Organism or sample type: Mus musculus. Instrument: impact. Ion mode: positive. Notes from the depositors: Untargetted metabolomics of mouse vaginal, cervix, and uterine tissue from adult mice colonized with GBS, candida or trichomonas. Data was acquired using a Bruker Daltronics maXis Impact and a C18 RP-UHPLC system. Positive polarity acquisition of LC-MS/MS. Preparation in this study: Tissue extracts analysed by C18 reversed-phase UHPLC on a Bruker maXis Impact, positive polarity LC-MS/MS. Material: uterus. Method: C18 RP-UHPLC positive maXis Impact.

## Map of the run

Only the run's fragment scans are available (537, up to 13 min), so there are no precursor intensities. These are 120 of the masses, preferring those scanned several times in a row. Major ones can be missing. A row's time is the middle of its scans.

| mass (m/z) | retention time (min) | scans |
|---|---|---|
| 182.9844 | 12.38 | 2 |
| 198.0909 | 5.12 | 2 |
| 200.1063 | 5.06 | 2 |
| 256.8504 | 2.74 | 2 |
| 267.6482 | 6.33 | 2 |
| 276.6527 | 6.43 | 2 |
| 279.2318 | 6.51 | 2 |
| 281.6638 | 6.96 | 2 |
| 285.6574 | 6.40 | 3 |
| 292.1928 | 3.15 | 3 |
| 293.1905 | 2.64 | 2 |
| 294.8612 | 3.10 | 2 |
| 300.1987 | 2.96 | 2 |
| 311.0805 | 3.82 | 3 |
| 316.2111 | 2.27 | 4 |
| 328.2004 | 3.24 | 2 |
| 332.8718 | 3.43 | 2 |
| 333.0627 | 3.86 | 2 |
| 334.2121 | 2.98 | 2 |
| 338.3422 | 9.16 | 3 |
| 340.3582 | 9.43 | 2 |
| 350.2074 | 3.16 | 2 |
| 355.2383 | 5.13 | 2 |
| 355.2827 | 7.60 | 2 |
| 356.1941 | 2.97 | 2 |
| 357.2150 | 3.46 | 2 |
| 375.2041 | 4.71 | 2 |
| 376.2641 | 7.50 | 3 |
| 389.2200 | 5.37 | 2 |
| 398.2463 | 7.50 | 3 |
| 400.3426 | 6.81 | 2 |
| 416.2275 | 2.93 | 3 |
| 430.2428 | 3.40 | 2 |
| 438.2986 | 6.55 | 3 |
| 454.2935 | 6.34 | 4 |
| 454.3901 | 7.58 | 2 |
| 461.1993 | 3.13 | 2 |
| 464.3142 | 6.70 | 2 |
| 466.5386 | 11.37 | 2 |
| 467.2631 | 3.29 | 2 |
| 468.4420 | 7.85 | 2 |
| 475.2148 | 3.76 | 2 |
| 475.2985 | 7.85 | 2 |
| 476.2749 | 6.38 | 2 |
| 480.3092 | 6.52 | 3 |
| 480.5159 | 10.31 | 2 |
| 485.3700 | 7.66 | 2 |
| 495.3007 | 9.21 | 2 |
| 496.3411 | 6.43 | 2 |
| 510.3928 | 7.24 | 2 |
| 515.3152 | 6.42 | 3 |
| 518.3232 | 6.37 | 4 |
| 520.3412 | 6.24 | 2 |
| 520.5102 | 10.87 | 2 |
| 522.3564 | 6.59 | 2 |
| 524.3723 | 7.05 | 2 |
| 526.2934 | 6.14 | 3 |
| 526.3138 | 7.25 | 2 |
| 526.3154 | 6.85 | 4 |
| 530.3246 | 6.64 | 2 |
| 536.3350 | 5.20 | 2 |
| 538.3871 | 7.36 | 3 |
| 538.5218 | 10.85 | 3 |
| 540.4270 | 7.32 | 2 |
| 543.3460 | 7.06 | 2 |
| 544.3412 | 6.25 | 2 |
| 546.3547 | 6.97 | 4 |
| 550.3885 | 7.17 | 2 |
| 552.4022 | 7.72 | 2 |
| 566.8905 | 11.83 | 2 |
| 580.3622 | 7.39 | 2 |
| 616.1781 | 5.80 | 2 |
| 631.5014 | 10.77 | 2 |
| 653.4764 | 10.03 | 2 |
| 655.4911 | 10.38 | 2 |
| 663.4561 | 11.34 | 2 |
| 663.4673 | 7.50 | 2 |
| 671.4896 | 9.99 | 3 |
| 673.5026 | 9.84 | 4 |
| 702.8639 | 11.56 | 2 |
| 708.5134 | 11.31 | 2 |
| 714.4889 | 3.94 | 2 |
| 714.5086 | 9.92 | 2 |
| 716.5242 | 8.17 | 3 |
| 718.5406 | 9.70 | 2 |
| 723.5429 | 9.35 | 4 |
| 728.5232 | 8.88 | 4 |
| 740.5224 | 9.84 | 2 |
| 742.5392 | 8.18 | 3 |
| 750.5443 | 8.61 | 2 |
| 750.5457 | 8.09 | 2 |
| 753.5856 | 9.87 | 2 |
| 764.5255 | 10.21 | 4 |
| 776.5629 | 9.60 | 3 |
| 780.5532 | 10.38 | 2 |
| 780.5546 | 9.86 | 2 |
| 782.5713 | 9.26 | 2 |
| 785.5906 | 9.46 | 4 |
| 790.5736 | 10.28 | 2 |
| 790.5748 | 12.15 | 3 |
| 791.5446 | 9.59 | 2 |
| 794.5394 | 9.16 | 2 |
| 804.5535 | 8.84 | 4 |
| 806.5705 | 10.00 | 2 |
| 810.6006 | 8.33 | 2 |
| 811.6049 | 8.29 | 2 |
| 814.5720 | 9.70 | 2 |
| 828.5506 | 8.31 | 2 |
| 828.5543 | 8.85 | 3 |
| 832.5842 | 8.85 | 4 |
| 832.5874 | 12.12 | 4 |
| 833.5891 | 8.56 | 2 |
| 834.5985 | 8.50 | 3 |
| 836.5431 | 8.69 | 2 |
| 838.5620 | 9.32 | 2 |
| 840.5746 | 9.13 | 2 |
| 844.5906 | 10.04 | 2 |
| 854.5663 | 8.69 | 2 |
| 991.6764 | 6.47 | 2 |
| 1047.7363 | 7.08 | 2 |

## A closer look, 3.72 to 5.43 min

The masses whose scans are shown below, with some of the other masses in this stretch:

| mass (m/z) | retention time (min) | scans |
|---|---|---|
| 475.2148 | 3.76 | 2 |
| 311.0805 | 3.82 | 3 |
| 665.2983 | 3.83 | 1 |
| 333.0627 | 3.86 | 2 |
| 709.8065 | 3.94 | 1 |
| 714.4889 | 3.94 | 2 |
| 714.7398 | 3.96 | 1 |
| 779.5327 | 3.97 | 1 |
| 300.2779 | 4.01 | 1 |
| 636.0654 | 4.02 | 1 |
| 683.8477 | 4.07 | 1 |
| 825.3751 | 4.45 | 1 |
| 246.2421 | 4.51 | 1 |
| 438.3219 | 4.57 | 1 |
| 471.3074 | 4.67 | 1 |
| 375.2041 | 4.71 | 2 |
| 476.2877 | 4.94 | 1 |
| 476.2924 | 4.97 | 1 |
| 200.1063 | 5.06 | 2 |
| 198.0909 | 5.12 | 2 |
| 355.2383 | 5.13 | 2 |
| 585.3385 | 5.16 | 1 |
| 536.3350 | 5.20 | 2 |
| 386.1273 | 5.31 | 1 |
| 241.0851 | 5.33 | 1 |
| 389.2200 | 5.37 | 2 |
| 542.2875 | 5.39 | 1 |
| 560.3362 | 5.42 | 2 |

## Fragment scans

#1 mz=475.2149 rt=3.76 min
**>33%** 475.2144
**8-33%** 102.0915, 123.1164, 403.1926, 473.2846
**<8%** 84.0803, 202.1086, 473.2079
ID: Small ions: 123.1164 C9H15+, 102.0915 C5H12NO+, 84.0803 C5H10N+. No confident formula. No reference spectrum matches.

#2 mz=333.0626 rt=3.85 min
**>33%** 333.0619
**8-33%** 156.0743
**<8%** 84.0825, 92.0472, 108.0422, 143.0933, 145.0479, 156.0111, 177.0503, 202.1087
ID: Likely formula C12H14N4O4S ([M+Na]+, ion C12H14N4NaO4S+). This scan alone may not settle the call. Estimated probability 0.88.
Peak formulas, by exact mass: 92.0472: C4H7NNa+; 108.0422: C4H7NNaO+; 143.0933: C5H11N4O+; 145.0479: C5H6N4Na+; 156.0111: C6H6NO2S+; 177.0503: C6H8N3NaO2+•; 333.0619: C12H14N4NaO4S+ precursor

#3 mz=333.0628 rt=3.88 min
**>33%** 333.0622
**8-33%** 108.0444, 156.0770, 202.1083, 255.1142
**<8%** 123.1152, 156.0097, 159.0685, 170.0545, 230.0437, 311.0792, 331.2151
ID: Likely formula C12H14N4O4S ([M+Na]+, ion C12H14N4NaO4S+). This scan alone may not settle the call. Estimated probability 0.89.
Peak formulas, by exact mass: 108.0444: C6H6NO+; 156.0770: C6H10N3O2+; 159.0685: C10H9NO+•; 333.0622: C12H14N4NaO4S+ precursor

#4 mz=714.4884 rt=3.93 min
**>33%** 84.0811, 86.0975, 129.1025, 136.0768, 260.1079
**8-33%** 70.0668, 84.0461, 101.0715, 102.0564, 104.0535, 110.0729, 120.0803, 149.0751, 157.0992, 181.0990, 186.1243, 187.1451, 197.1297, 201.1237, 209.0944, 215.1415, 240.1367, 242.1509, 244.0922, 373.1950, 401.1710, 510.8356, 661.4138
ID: Small ions: 129.1025 C6H13N2O+, 120.0803 C8H10N+, 101.0715 C4H9N2O+, 84.0811 C5H10N+. No confident formula. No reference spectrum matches.

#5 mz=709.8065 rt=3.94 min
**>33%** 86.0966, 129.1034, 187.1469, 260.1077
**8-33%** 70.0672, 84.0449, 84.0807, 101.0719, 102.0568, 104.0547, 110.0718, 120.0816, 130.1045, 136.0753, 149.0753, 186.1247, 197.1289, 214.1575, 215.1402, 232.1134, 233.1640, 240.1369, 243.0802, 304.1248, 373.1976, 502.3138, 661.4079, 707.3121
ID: Small ions: 86.0966 C5H12N+, 84.0807 C5H10N+, 84.0449 C4H6NO+. No confident formula. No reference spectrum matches.

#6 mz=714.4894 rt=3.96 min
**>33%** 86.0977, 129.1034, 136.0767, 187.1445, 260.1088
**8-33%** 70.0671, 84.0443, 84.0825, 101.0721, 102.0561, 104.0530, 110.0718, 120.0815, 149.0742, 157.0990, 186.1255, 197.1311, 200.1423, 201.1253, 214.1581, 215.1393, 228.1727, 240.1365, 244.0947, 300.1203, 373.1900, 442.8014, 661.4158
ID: Small ions: 84.0443 C4H6NO+. No confident formula. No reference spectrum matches.

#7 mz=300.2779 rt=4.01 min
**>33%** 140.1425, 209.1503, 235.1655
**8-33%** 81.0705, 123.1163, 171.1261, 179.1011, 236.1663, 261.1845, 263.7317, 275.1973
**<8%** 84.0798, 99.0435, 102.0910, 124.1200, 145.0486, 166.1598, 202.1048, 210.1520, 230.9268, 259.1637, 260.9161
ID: Small ions: 81.0705 C6H9+. No confident formula. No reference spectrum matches.

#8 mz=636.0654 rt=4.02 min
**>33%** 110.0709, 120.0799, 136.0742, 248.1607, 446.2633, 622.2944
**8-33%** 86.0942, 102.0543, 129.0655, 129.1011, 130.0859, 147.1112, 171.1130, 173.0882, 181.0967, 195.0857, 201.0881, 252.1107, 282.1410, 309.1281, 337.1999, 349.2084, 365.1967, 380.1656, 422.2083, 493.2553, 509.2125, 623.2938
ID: Small ions: 129.0655 C5H9N2O2+, 120.0799 C8H10N+, 110.0709 C5H8N3+, 102.0543 C4H8NO2+. No confident formula. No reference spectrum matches.

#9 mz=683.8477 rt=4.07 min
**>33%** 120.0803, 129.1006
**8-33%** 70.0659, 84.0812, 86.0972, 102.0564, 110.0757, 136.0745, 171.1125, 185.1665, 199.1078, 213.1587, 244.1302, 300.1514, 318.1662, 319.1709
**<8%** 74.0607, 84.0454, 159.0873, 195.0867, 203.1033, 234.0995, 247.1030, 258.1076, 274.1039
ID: Small ions: 120.0803 C8H10N+, 84.0812 C5H10N+, 74.0607 C3H8NO+. No confident formula. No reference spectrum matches.

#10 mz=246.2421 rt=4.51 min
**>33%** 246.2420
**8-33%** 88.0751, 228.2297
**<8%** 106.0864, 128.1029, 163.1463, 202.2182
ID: The ion is C14H32NO2+. This scan alone may not settle the call.

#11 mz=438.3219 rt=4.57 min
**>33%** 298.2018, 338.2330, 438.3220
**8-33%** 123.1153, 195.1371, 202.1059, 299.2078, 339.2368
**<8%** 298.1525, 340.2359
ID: Tentative formulas, best first: C25H44NO5+, score 0.77. Under C25H44NO5+: assigned product ions: 338.2330 C19H32NO4+, 298.2018 C16H28NO4+, 202.1059 C9H16NO4+, 195.1371 C12H19O2+. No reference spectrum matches.

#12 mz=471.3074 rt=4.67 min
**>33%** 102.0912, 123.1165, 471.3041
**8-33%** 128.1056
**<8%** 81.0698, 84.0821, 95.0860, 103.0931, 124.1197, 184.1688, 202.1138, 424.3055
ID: Likely formula C24H42N2O7 ([M+H]+, ion C24H43N2O7+). Estimated probability 0.80.
Peak formulas, by exact mass: 81.0698: C6H9+; 95.0860: C7H11+; 102.0912: C5H12NO+; 123.1165: C9H15+; 184.1688: C11H22NO+; 471.3041: C24H43N2O7+ precursor

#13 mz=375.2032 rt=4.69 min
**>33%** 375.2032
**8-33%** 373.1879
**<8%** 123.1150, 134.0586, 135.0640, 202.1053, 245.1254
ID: Best ion formula, uncertain: C22H28N2NaO2+. This ion alone may not settle the call.

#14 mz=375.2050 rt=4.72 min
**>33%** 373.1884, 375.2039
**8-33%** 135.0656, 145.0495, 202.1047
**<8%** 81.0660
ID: Best ion formula, uncertain: C24H27N2O2+. This scan alone may not settle the call.

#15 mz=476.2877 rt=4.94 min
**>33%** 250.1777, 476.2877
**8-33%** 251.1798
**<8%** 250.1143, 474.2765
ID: Tentative formulas, best first: C23H42NO9+, score 0.09. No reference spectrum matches.

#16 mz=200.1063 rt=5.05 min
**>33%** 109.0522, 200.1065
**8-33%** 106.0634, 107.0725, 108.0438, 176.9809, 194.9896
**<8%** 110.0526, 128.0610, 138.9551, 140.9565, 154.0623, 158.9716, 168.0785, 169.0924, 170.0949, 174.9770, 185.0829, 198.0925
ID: Likely formula C13H13NO ([M+H]+, ion C13H14NO+). Estimated probability 0.93. Likely class: Benzene and substituted derivatives. This scan alone may not settle the call.
Possible structures for C13H13NO [M+H]+ (probability): 4-(2-methylanilino)phenol, Cc1ccccc1Nc1ccc(O)cc1: 19%; other: 81%
Peak formulas, by exact mass: 107.0725: C7H9N+•; 108.0438: C6H6NO+ loss of C7H8; 109.0522: C6H7NO+•; 200.1065: C13H14NO+ precursor

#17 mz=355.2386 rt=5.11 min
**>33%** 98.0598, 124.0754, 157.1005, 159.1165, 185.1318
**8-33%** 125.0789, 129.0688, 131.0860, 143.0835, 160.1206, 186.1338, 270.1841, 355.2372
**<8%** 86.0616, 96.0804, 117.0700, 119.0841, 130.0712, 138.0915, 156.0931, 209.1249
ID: Best ion formula, uncertain: C22H31N2O2+. Estimated probability 0.77.
Peak formulas, by exact mass: 96.0804: C6H10N+; 98.0598: C5H8NO+; 117.0700: C9H9+; 124.0754: C7H10NO+; 129.0688: C10H9+; 131.0860: C10H11+; 138.0915: C8H12NO+; 157.1005: C12H13+; 159.1165: C12H15+; 185.1318: C14H17+; 270.1841: C18H24NO+ loss of C4H7NO; 355.2372: C22H31N2O2+ precursor

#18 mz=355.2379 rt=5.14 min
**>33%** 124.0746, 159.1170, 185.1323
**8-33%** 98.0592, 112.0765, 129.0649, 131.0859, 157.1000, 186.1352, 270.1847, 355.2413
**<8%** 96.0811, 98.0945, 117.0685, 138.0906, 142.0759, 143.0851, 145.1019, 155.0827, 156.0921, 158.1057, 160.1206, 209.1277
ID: Best ion formula, uncertain: C22H31N2O2+. Estimated probability 0.77.
Peak formulas, by exact mass: 96.0811: C6H10N+; 98.0592: C5H8NO+; 124.0746: C7H10NO+; 129.0649: C5H9N2O2+; 131.0859: C10H11+; 138.0906: C8H12NO+; 143.0851: C11H11+; 157.1000: C12H13+; 159.1170: C12H15+; 185.1323: C14H17+; 270.1847: C18H24NO+ loss of C4H7NO; 355.2413: C22H31N2O2+ precursor

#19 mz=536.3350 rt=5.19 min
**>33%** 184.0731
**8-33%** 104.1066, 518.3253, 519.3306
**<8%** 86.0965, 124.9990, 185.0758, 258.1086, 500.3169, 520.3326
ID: Likely formula C26H50NO8P ([M+H]+, ion C26H51NO8P+). Estimated probability 0.81. Likely class: Glycerophospholipids.
Peak formulas, by exact mass: 104.1066: C5H14NO+; 124.9990: C2H6O4P+; 518.3253: C26H49NO7P+ loss of H2O

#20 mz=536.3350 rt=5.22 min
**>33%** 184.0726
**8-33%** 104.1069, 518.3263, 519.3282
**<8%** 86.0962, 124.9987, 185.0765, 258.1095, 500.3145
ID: Likely formula C26H50NO8P ([M+H]+, ion C26H51NO8P+). Estimated probability 0.81. Likely class: Glycerophospholipids.
Peak formulas, by exact mass: 104.1069: C5H14NO+; 124.9987: C2H6O4P+; 500.3145: C26H47NO6P+ loss of 2 H2O

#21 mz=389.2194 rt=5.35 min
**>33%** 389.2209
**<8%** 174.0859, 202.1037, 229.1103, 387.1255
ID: Best ion formula, uncertain: C23H30N2NaO2+. This scan alone may not settle the call.

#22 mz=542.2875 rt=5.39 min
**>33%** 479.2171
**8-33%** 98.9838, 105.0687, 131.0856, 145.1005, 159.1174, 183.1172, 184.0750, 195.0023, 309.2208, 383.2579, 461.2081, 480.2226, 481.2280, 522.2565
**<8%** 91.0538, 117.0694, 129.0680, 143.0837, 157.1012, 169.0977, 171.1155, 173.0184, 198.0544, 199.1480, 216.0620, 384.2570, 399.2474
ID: Small ions: 159.1174 C12H15+, 157.1012 C12H13+, 145.1005 C11H13+, 131.0856 C10H11+, 117.0694 C9H9+, 91.0538 C7H7+. No confident formula. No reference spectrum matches.

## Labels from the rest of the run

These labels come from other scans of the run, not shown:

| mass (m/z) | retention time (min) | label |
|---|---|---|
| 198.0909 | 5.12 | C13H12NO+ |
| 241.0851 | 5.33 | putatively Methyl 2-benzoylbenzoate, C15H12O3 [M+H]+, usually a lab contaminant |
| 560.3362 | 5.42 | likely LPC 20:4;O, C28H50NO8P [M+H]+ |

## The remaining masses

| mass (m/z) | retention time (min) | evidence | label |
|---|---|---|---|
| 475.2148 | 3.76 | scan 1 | not assigned |
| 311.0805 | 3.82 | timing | probably [M+H]+ of the molecule that gives 333.0627 (C12H14N4O4S) |
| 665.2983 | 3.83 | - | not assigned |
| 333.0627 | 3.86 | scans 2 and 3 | probably C12H14N4O4S [M+Na]+ |
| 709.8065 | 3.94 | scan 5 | not assigned |
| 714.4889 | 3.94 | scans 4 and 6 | not assigned |
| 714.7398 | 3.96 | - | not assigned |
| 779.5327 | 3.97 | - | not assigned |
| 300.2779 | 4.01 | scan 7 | not assigned |
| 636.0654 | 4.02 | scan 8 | not assigned |
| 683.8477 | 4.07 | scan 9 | not assigned |
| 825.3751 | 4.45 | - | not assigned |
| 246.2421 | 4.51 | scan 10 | probably C14H32NO2+ |
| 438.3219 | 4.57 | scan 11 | not assigned |
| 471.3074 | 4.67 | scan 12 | probably C24H42N2O7 [M+H]+ |
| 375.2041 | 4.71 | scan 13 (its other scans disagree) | tentatively C22H28N2NaO2+ |
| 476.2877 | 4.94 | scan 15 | not assigned |
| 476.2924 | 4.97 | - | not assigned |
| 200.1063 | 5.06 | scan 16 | probably C13H13NO [M+H]+ |
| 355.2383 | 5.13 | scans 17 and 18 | tentatively C22H31N2O2+ |
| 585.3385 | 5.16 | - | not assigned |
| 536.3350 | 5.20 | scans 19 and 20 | probably C26H50NO8P [M+H]+ |
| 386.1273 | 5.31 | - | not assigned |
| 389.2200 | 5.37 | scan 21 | tentatively C23H30N2NaO2+ |
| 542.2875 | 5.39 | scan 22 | not assigned |

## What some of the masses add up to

- At 3.86 min, 2 masses probably come from one molecule, C12H14N4O4S: 333.0627 [M+Na]+ and 311.0805 [M+H]+.